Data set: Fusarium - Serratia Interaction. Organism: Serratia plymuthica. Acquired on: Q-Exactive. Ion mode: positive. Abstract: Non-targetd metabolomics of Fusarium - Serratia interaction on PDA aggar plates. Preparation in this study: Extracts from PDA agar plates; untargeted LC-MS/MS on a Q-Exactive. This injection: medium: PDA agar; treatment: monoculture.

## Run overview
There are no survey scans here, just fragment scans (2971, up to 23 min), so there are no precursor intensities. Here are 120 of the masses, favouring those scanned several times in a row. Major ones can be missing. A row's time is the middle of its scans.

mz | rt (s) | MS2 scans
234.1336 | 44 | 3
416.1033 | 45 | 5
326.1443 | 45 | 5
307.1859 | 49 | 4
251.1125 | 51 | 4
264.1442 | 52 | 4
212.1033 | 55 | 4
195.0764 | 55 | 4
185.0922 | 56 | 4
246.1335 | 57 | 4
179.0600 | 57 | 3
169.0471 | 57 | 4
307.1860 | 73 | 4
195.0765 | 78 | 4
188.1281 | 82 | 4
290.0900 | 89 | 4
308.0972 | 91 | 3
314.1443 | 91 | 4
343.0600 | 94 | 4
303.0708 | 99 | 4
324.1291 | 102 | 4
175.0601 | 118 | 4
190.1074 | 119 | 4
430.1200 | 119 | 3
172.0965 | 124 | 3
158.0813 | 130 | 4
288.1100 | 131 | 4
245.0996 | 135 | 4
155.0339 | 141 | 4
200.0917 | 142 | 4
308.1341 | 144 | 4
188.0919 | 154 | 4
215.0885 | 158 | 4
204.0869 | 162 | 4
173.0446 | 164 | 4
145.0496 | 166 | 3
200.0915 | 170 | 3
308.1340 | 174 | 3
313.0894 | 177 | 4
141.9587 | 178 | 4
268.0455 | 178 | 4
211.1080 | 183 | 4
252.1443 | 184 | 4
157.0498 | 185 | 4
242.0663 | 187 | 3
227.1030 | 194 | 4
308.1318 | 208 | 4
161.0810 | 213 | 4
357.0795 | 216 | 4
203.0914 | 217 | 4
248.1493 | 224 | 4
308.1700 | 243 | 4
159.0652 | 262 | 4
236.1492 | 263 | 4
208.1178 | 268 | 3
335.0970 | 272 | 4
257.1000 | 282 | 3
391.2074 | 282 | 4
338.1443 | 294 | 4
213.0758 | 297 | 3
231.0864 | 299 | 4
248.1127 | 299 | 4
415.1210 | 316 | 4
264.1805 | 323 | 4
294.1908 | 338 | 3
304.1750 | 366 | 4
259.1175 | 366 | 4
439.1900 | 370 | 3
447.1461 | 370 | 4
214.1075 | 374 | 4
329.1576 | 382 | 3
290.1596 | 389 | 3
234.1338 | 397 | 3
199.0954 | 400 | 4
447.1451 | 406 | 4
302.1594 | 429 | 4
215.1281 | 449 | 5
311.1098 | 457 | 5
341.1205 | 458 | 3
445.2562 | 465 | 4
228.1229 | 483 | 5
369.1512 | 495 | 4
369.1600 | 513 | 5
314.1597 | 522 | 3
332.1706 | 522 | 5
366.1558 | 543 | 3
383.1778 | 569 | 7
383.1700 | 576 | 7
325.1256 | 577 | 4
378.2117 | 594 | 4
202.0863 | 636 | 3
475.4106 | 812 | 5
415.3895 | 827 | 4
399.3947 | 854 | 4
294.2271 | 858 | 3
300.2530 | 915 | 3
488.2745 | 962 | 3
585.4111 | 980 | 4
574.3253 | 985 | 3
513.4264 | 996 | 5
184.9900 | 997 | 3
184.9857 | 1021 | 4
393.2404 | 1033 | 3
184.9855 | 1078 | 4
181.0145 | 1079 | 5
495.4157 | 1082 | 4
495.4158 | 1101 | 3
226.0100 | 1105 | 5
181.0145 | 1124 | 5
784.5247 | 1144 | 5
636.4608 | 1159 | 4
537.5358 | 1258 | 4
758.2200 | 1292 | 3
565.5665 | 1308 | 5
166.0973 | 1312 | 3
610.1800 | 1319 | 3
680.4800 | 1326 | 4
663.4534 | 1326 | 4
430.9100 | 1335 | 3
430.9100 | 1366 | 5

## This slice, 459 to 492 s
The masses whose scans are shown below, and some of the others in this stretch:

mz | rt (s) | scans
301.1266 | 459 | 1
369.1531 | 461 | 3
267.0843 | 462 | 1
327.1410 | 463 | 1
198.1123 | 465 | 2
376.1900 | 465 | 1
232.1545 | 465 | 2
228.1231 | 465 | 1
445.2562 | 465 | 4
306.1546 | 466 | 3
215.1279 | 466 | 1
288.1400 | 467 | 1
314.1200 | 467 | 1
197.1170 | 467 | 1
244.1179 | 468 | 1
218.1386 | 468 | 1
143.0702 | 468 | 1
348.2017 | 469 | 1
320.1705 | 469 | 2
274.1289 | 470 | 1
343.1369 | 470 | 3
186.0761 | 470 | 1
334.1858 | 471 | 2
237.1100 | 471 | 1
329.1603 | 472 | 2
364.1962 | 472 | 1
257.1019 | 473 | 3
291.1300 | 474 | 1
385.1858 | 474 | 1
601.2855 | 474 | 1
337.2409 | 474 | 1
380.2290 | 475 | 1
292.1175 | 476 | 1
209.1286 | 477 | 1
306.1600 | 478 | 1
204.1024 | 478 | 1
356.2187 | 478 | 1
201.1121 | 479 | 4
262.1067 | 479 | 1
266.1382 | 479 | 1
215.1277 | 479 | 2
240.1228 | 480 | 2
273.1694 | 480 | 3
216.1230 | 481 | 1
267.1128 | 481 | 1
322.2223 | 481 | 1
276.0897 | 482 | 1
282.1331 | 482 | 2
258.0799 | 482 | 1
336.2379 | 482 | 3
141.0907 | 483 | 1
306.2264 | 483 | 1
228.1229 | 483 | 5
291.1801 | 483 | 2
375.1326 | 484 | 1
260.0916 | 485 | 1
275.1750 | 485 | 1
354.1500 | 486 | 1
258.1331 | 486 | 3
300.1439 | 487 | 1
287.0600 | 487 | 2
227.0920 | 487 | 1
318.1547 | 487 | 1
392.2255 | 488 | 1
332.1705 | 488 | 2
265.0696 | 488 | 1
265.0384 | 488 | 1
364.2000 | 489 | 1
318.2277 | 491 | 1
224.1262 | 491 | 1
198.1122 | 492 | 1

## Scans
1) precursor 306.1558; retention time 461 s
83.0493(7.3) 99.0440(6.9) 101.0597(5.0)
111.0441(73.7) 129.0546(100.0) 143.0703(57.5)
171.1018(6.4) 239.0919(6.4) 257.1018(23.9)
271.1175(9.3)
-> Ion C13H24NO7+, likely [M+NH4]+ of C13H20O7; structure open.
Annotated peaks:
  m/z 83.0493 C5H7O+
  m/z 99.0440 C5H7O2+
  m/z 101.0597 C5H9O2+
  m/z 111.0441 C6H7O2+
  m/z 129.0546 C6H9O3+
  m/z 143.0703 C7H11O3+
  m/z 171.1018 C9H15O3+
  m/z 239.0919 C12H15O5+
  m/z 257.1018 C12H17O6+
  m/z 271.1175 C13H19O6+ loss of H2O + NH3

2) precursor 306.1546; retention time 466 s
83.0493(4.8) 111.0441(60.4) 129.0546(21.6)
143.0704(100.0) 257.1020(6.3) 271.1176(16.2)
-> The ion is C13H24NO7+.
Annotated peaks:
  m/z 83.0493 C5H7O+
  m/z 111.0441 C6H7O2+
  m/z 129.0546 C6H9O3+
  m/z 143.0704 C7H11O3+
  m/z 257.1020 C12H17O6+
  m/z 271.1176 C13H19O6+ loss of H2O + NH3

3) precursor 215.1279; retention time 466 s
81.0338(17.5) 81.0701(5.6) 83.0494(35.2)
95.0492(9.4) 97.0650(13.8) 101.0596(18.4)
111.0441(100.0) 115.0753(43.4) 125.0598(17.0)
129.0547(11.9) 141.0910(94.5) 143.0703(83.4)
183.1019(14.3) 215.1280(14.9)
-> The ion is C11H19O4+.
Annotated peaks:
  m/z 81.0338 C5H5O+
  m/z 81.0701 C6H9+
  m/z 83.0494 C5H7O+
  m/z 95.0492 C6H7O+
  m/z 97.0650 C6H9O+
  m/z 101.0596 C5H9O2+
  m/z 111.0441 C6H7O2+
  m/z 115.0753 C6H11O2+
  m/z 125.0598 C7H9O2+ loss of C4H10O2
  m/z 129.0547 C6H9O3+ loss of C5H10O
  m/z 141.0910 C8H13O2+ loss of C3H6O2
  m/z 143.0703 C7H11O3+ loss of C4H8O
  m/z 183.1019 C10H15O3+ loss of CH4O
  m/z 215.1280 precursor

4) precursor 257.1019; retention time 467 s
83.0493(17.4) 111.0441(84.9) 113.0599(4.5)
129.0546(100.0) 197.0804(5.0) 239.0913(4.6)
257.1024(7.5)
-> The ion is C12H17O6+.
Annotated peaks:
  m/z 83.0493 C5H7O+
  m/z 111.0441 C6H7O2+
  m/z 113.0599 C6H9O2+
  m/z 129.0546 C6H9O3+
  m/z 197.0804 C10H13O4+ loss of C2H4O2
  m/z 239.0913 C12H15O5+ loss of H2O
  m/z 257.1024 precursor

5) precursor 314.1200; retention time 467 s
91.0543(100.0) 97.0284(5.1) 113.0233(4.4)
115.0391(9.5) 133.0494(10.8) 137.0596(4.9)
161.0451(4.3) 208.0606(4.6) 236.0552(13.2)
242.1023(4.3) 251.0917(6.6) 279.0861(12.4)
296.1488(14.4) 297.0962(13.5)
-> Small ions: 115.0391 C5H7O3+, 97.0284 C5H5O2+, 91.0543 C7H7+. Often a marker: 91.0543 (benzyl or tropylium); isomers are possible. Formula candidates: C12H21NNaO7+ 0.11.

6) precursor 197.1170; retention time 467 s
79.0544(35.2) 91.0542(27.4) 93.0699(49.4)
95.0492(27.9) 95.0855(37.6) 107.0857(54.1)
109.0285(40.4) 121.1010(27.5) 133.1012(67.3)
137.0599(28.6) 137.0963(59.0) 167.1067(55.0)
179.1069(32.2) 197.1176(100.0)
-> The ion is C11H17O3+.
Structure candidates for C11H16O3 [M+H]+, most likely first:
  16% Loliolide, CC1(C)CC(O)CC2(C)OC(=O)C=C12
  7% 4-hydroxymethyl-2-(1-hexenyl)-2-butenolide, CCCCC=CC1=CC(CO)OC1=O
  6% 6-butyl-3-methyl-6,6a-dihydro-4H-furo[3,4-b]furan-2-one, CCCCC1OCC2=C(C)C(=O)OC21
  71% none of these
Annotated peaks:
  m/z 79.0544 C6H7+
  m/z 91.0542 C7H7+
  m/z 93.0699 C7H9+
  m/z 95.0492 C6H7O+
  m/z 95.0855 C7H11+
  m/z 107.0857 C8H11+ loss of C3H6O3
  m/z 109.0285 C6H5O2+ loss of C5H12O
  m/z 121.1010 C9H13+ loss of C2H4O3
  m/z 133.1012 C10H13+ loss of CH2O2 + H2O
  m/z 137.0599 C8H9O2+ loss of C3H8O
  m/z 137.0963 C9H13O+ loss of C2H4O2
  m/z 167.1067 C10H15O2+ loss of CH2O
  m/z 179.1069 C11H15O2+ loss of H2O
  m/z 197.1176 precursor

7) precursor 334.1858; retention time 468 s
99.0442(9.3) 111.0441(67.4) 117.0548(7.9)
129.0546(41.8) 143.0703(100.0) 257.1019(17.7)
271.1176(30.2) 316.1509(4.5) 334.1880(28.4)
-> The ion is C15H28NO7+.
Annotated peaks:
  m/z 99.0442 C5H7O2+
  m/z 111.0441 C6H7O2+
  m/z 117.0548 C5H9O3+
  m/z 129.0546 C6H9O3+
  m/z 143.0703 C7H11O3+
  m/z 257.1019 C12H17O6+
  m/z 271.1176 C13H19O6+
  m/z 334.1880 precursor

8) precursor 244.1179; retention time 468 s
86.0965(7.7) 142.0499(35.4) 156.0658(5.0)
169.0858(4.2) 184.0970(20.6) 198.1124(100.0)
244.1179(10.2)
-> Ion C11H18NO5+, likely [M+H]+ of C11H17NO5; structure open.
Structure candidates for C11H17NO5 [M+H]+, most likely first:
  37% CC(C)CC(C(=O)O)N1CC(C(=O)O)CC1=O
  5% CCC(C)C(C(=O)O)N1CC(C(=O)O)CC1=O
  58% none of these
Annotated peaks:
  m/z 86.0965 C5H12N+
  m/z 142.0499 C6H8NO3+
  m/z 156.0658 C7H10NO3+ loss of C4H8O2
  m/z 169.0858 C9H13O3+ loss of C2H5NO2
  m/z 184.0970 C9H14NO3+ loss of C2H4O2
  m/z 198.1124 C10H16NO3+ loss of CH2O2
  m/z 244.1179 precursor

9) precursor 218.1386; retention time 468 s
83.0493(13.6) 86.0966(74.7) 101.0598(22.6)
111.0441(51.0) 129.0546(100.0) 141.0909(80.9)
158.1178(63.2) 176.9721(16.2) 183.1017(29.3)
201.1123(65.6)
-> The ion is C10H20NO4+.
Annotated peaks:
  m/z 83.0493 C5H7O+
  m/z 101.0598 C5H9O2+
  m/z 111.0441 C6H7O2+
  m/z 129.0546 C6H9O3+ loss of C4H11NO
  m/z 141.0909 C8H13O2+ loss of C2H7NO2
  m/z 158.1178 C8H16NO2+ loss of C2H4O2
  m/z 183.1017 C10H15O3+ loss of H2O + NH3
  m/z 201.1123 C10H17O4+ loss of NH3

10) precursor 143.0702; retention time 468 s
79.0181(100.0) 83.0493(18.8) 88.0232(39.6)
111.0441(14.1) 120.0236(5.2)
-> The ion is C7H11O3+.
Structure candidates for C7H10O3 [M+H]+, most likely first:
  6% Glycidyl methacrylate, C=C(C)C(=O)OCC1CO1
  4% Diallyl carbonate, C=CCOC(=O)OCC=C
  90% none of these
Annotated peaks:
  m/z 79.0181 C5H3O+
  m/z 83.0493 C5H7O+ loss of C2H4O2
  m/z 111.0441 C6H7O2+ loss of CH4O

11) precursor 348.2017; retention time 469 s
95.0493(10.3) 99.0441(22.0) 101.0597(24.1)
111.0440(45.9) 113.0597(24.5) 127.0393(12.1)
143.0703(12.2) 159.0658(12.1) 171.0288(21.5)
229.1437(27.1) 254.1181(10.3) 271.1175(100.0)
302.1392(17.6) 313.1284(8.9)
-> Ion C16H30NO7+, likely [M+NH4]+ of C16H26O7; structure open.
Structure candidates for C16H26O7 [M+NH4]+, most likely first:
  17% CC(C)OC1C(=O)OC2C(C3COC(C)(C)O3)OC(C)(C)OC12
  4% CCCC(=O)OC1C(C2COC(C)(C)O2)OC2OC(C)(C)OC21
  4% CC1(C)OCC(C2OC(C)(C)OC2C2OC(C)(C)OC2C=O)O1
  75% none of these
Annotated peaks:
  m/z 95.0493 C6H7O+
  m/z 99.0441 C5H7O2+
  m/z 101.0597 C5H9O2+
  m/z 111.0440 C6H7O2+
  m/z 113.0597 C6H9O2+
  m/z 127.0393 C6H7O3+
  m/z 143.0703 C7H11O3+
  m/z 159.0658 C7H11O4+
  m/z 171.0288 C7H7O5+
  m/z 229.1437 C12H21O4+
  m/z 271.1175 C13H19O6+

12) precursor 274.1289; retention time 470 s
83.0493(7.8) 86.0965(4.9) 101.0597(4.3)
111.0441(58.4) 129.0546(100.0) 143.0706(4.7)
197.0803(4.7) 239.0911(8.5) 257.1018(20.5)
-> The ion is C12H20NO6+.
Annotated peaks:
  m/z 83.0493 C5H7O+
  m/z 101.0597 C5H9O2+
  m/z 111.0441 C6H7O2+
  m/z 129.0546 C6H9O3+
  m/z 143.0706 C7H11O3+
  m/z 197.0803 C10H13O4+ loss of C2H7NO2
  m/z 239.0911 C12H15O5+ loss of H2O + NH3
  m/z 257.1018 C12H17O6+ loss of NH3

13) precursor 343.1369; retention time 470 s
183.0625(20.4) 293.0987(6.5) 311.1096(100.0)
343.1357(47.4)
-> Ion C14H24NaO8+, likely [M+Na]+ of C14H24O8; structure open.
Annotated peaks:
  m/z 183.0625 C7H12NaO4+
  m/z 311.1096 C13H20NaO7+ loss of CH4O
  m/z 343.1357 precursor

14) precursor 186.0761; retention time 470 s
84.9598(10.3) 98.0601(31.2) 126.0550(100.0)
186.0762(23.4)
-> The ion is C8H12NO4+.
Structure candidates for C8H13NO5 [M+H-H2O]+, most likely first:
  25% 2-(2-oxopropylamino)pentanedioic acid, CC(=O)CNC(CCC(=O)O)C(=O)O
  75% none of these
Annotated peaks:
  m/z 98.0601 C5H8NO+ loss of C3H4O3
  m/z 126.0550 C6H8NO2+ loss of C2H4O2
  m/z 186.0762 precursor

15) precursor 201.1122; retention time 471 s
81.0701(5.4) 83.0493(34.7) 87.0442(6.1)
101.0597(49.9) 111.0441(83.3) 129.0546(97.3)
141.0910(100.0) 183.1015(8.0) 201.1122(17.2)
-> The ion is C10H17O4+.
Annotated peaks:
  m/z 81.0701 C6H9+
  m/z 83.0493 C5H7O+
  m/z 87.0442 C4H7O2+
  m/z 101.0597 C5H9O2+
  m/z 111.0441 C6H7O2+ loss of C4H10O2
  m/z 129.0546 C6H9O3+ loss of C4H8O
  m/z 141.0910 C8H13O2+ loss of C2H4O2
  m/z 183.1015 C10H15O3+ loss of H2O
  m/z 201.1122 precursor

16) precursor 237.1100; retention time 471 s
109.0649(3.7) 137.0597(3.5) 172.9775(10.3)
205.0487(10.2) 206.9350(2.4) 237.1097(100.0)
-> The ion is C11H18NaO4+. Another ion of the same compound would help confirm this.

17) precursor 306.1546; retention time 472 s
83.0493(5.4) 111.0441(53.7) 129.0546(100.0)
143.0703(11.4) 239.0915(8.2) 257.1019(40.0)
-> Ion C13H24NO7+, likely [M+NH4]+ of C13H20O7; structure open.
Annotated peaks:
  m/z 83.0493 C5H7O+
  m/z 111.0441 C6H7O2+
  m/z 129.0546 C6H9O3+
  m/z 143.0703 C7H11O3+
  m/z 239.0915 C12H15O5+
  m/z 257.1019 C12H17O6+

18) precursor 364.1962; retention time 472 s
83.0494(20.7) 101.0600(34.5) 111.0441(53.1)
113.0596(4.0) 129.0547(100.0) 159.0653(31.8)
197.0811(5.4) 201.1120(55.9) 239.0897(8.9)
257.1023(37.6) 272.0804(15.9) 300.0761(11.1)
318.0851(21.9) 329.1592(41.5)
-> Ion C16H30NO8+, likely [M+NH4]+ of C16H26O8; structure open.
Annotated peaks:
  m/z 83.0494 C5H7O+
  m/z 101.0600 C5H9O2+
  m/z 111.0441 C6H7O2+
  m/z 113.0596 C6H9O2+
  m/z 129.0547 C6H9O3+
  m/z 159.0653 C7H11O4+
  m/z 197.0811 C10H13O4+
  m/z 201.1120 C10H17O4+
  m/z 329.1592 C16H25O7+ loss of H2O + NH3

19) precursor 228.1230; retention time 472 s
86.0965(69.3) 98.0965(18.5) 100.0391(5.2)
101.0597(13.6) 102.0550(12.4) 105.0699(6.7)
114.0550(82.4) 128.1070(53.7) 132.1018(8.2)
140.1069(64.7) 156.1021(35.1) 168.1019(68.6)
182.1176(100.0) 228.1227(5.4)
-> Ion C11H18NO4+, likely [M+H]+ of C11H17NO4; structure open.
Annotated peaks:
  m/z 86.0965 C5H12N+
  m/z 98.0965 C6H12N+
  m/z 100.0391 C4H6NO2+
  m/z 101.0597 C5H9O2+
  m/z 102.0550 C4H8NO2+
  m/z 105.0699 C8H9+
  m/z 114.0550 C5H8NO2+
  m/z 128.1070 C7H14NO+
  m/z 132.1018 C6H14NO2+ loss of C5H4O2
  m/z 140.1069 C8H14NO+ loss of C3H4O3
  m/z 156.1021 C8H14NO2+ loss of C3H4O2
  m/z 168.1019 C9H14NO2+ loss of C2H4O2
  m/z 182.1176 C10H16NO2+ loss of CH2O2
  m/z 228.1227 precursor

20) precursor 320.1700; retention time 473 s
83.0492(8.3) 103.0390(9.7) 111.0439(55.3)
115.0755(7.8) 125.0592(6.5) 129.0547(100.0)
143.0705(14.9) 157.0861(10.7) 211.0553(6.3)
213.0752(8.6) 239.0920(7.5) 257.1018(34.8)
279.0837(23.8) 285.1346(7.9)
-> Ion C14H26NO7+, likely [M+NH4]+ of C14H22O7; structure open.
Annotated peaks:
  m/z 83.0492 C5H7O+
  m/z 103.0390 C4H7O3+
  m/z 111.0439 C6H7O2+
  m/z 115.0755 C6H11O2+
  m/z 125.0592 C7H9O2+
  m/z 129.0547 C6H9O3+
  m/z 143.0705 C7H11O3+
  m/z 157.0861 C8H13O3+
  m/z 239.0920 C12H15O5+
  m/z 257.1018 C12H17O6+
  m/z 285.1346 C14H21O6+ loss of H2O + NH3

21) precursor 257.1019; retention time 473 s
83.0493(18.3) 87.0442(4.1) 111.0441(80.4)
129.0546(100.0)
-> The ion is C12H17O6+.
Annotated peaks:
  m/z 83.0493 C5H7O+
  m/z 87.0442 C4H7O2+
  m/z 111.0441 C6H7O2+
  m/z 129.0546 C6H9O3+

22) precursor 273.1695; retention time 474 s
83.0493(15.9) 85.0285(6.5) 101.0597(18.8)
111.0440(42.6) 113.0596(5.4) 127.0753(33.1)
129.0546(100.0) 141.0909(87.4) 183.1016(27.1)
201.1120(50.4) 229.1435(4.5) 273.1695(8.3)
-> The ion is C14H25O5+. Another ion of the same compound would help confirm this.
Annotated peaks:
  m/z 83.0493 C5H7O+
  m/z 85.0285 C4H5O2+
  m/z 101.0597 C5H9O2+
  m/z 111.0440 C6H7O2+
  m/z 113.0596 C6H9O2+
  m/z 127.0753 C7H11O2+
  m/z 129.0546 C6H9O3+
  m/z 141.0909 C8H13O2+
  m/z 183.1016 C10H15O3+ loss of C4H10O2
  m/z 201.1120 C10H17O4+ loss of C4H8O
  m/z 229.1435 C12H21O4+ loss of C2H4O
  m/z 273.1695 precursor

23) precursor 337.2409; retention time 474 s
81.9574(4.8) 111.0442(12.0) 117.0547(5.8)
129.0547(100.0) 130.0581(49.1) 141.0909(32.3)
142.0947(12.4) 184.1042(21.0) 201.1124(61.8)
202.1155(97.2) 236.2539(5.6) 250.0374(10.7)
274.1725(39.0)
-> Small ions: 129.0547 C6H9O3+, 117.0547 C5H9O3+, 111.0442 C6H7O2+.

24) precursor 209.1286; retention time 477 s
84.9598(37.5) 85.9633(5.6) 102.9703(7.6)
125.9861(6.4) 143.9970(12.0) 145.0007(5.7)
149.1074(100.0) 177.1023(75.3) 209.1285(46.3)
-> Best ion formula, uncertain: C11H17N2O2+.
Annotated peaks:
  m/z 149.1074 C9H13N2+ loss of C2H4O2
  m/z 177.1023 C10H13N2O+ loss of CH4O
  m/z 209.1285 precursor

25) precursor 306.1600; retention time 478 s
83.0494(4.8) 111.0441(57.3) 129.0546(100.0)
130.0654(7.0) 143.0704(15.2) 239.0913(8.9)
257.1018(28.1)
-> Small ions: 143.0704 C7H11O3+, 130.0654 C9H8N+.

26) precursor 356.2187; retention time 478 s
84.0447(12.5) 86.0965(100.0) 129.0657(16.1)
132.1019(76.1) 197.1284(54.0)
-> The ion is C17H30N3O5+.
Annotated peaks:
  m/z 84.0447 C4H6NO+
  m/z 86.0965 C5H12N+
  m/z 129.0657 C5H9N2O2+
  m/z 132.1019 C6H14NO2+
  m/z 197.1284 C10H17N2O2+

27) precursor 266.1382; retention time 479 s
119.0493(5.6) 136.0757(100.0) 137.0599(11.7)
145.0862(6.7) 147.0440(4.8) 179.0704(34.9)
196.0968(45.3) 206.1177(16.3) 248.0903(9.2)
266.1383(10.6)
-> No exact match. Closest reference: 3-hydroxypentanoyl tyrosine, CCC(O)CC(=O)NC(Cc1ccc(O)cc1)C(=O)O ([M+H]+ 282.1336), shifted by -15.9949 (-O). Ion C14H20NO4+, neutral C14H19NO4. Suggests one oxygen fewer (a deoxy form). The scaffold is a hypothesis.
Annotated peaks:
  m/z 119.0493 C8H7O+
  m/z 136.0757 C8H10NO+
  m/z 137.0599 C8H9O2+
  m/z 147.0440 C9H7O2+
  m/z 179.0704 C10H11O3+ loss of C4H9NO
  m/z 196.0968 C10H14NO3+ loss of C4H6O
  m/z 206.1177 C12H16NO2+ loss of C2H4O2
  m/z 266.1383 precursor

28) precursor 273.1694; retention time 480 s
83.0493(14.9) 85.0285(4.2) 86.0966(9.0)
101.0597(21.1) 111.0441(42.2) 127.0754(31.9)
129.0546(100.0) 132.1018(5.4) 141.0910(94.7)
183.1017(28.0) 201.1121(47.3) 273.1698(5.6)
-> The ion is C14H25O5+. Another ion of the same compound would help confirm this.
Annotated peaks:
  m/z 83.0493 C5H7O+
  m/z 85.0285 C4H5O2+
  m/z 101.0597 C5H9O2+
  m/z 111.0441 C6H7O2+
  m/z 127.0754 C7H11O2+
  m/z 129.0546 C6H9O3+
  m/z 141.0910 C8H13O2+
  m/z 183.1017 C10H15O3+ loss of C4H10O2
  m/z 201.1121 C10H17O4+ loss of C4H8O
  m/z 273.1698 precursor

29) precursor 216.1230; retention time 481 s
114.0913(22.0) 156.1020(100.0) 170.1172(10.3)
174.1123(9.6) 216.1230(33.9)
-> Ion C10H18NO4+, likely [M+H]+ of C10H17NO4; structure open.
Annotated peaks:
  m/z 114.0913 C6H12NO+
  m/z 156.1020 C8H14NO2+ loss of C2H4O2
  m/z 170.1172 C9H16NO2+ loss of CH2O2
  m/z 174.1123 C8H16NO3+ loss of C2H2O
  m/z 216.1230 precursor

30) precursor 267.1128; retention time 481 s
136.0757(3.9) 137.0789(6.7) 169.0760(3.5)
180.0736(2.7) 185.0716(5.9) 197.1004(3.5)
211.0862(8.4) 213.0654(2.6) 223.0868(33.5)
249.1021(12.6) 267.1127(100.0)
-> Ion C16H15N2O2+, likely [M+H]+ of C16H14N2O2; structure open.
Structure candidates for C16H14N2O2 [M+H]+, most likely first:
  11% O=CCCCC(=O)c1nccc2c1[nH]c1ccccc12 (in silico)
  5% CC(=O)CCC(=O)c1nccc2c1[nH]c1ccccc12 (in silico)
  84% none of these
Annotated peaks:
  m/z 136.0757 C8H10NO+
  m/z 169.0760 C11H9N2+ loss of C5H6O2
  m/z 185.0716 C11H9N2O+ loss of C5H6O
  m/z 211.0862 C13H11N2O+ loss of C3H4O
  m/z 213.0654 C12H9N2O2+ loss of C4H6
  m/z 223.0868 C14H11N2O+ loss of C2H4O
  m/z 249.1021 C16H13N2O+ loss of H2O
  m/z 267.1127 precursor

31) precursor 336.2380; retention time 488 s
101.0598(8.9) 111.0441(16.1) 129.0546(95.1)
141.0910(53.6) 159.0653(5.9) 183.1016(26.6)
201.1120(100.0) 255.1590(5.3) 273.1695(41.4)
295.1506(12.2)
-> Best ion formula, uncertain: C16H34NO6+.
Annotated peaks:
  m/z 101.0598 C5H9O2+
  m/z 111.0441 C6H7O2+
  m/z 129.0546 C6H9O3+
  m/z 141.0910 C8H13O2+
  m/z 159.0653 C7H11O4+
  m/z 183.1016 C10H15O3+
  m/z 255.1590 C14H23O4+
  m/z 273.1695 C14H25O5+

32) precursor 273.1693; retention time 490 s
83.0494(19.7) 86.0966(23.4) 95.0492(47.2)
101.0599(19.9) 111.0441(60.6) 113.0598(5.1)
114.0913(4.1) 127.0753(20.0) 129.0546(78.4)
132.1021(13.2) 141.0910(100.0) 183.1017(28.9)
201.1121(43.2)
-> Small ions: 113.0598 C6H9O2+, 111.0441 C6H7O2+, 101.0599 C5H9O2+, 95.0492 C6H7O+, 86.0966 C5H12N+, 83.0494 C5H7O+. Often a marker: 86.0966 (leucine or isoleucine immonium); isomers are possible.

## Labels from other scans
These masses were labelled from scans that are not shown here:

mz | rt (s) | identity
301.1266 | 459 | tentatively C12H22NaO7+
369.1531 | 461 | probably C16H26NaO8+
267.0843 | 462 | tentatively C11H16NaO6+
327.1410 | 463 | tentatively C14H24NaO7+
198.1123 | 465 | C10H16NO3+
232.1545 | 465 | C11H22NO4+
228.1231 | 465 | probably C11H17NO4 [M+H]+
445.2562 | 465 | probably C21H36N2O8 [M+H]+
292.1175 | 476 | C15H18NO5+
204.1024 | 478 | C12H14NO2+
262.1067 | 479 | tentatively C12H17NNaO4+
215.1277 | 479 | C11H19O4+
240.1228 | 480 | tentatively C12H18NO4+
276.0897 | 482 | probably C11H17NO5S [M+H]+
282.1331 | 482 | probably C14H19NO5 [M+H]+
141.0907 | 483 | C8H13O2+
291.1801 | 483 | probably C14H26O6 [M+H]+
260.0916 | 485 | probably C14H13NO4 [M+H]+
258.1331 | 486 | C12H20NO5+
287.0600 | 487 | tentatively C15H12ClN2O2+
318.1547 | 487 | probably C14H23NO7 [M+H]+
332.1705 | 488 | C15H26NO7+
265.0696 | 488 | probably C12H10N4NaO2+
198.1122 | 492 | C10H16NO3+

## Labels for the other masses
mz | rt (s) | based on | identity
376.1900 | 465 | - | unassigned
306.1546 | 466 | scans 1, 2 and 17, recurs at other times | probably C13H20O7 [M+NH4]+ (perhaps background, or a peak's tail)
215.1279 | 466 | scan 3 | C11H19O4+
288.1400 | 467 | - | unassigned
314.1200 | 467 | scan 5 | unassigned
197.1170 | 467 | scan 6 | C11H17O3+
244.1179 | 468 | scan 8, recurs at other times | probably C11H17NO5 [M+H]+ (perhaps background, or a peak's tail)
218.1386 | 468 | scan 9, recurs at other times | C10H20NO4+ (perhaps background, or a peak's tail)
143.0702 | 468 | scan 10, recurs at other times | C7H11O3+ (perhaps background, or a peak's tail)
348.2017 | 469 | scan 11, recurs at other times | probably C16H26O7 [M+NH4]+ (perhaps background, or a peak's tail)
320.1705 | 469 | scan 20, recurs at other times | probably C14H22O7 [M+NH4]+ (perhaps background, or a peak's tail)
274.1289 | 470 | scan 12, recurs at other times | C12H20NO6+ (perhaps background, or a peak's tail)
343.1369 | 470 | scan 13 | probably C14H24O8 [M+Na]+
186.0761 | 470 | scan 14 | C8H12NO4+
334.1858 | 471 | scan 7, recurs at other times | C15H28NO7+ (perhaps background, or a peak's tail)
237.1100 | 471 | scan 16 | probably C11H18NaO4+
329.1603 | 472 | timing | probably [M+H-H2O]+ of the molecule that gives 364.1962 (C16H26O8)
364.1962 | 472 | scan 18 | probably C16H26O8 [M+NH4]+
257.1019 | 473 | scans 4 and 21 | C12H17O6+
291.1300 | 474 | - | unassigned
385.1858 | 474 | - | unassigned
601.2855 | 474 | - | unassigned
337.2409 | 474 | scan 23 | unassigned
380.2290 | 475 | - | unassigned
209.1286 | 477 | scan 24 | tentatively C11H17N2O2+
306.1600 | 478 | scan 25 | unassigned
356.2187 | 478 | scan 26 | C17H30N3O5+
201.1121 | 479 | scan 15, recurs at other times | C10H17O4+ (perhaps background, or a peak's tail)
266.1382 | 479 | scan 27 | probably C14H19NO4 [M+H]+
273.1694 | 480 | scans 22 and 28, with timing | probably [M+H-H2O]+ of the molecule that gives 291.1801 (C14H26O6)
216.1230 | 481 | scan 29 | probably C10H17NO4 [M+H]+
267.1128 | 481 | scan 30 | probably C16H14N2O2 [M+H]+
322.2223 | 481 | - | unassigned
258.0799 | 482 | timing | probably [M+H-H2O]+ of the molecule that gives 276.0897 (C11H17NO5S)
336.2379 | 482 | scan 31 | tentatively C16H34NO6+
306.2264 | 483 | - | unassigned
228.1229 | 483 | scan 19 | probably C11H17NO4 [M+H]+
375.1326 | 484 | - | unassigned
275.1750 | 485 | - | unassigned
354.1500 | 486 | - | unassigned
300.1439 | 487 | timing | probably [M+H-H2O]+ of the molecule that gives 318.1547 (C14H23NO7)
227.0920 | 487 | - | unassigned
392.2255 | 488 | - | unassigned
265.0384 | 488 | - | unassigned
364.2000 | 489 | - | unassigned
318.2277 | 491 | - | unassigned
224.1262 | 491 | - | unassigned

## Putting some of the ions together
- At 472 s, 2 masses probably come from one molecule, C16H26O8: 364.1962 [M+NH4]+ and 329.1603 [M+H-H2O]+.
- At 482 s, 2 masses probably come from one molecule, C11H17NO5S: 276.0897 [M+H]+ and 258.0799 [M+H-H2O]+.
- At 483 s, 2 masses probably come from one molecule, C14H26O6: 291.1801 [M+H]+ and 273.1694 [M+H-H2O]+.
- At 487 s, 2 masses probably come from one molecule, C14H23NO7: 318.1547 [M+H]+ and 300.1439 [M+H-H2O]+.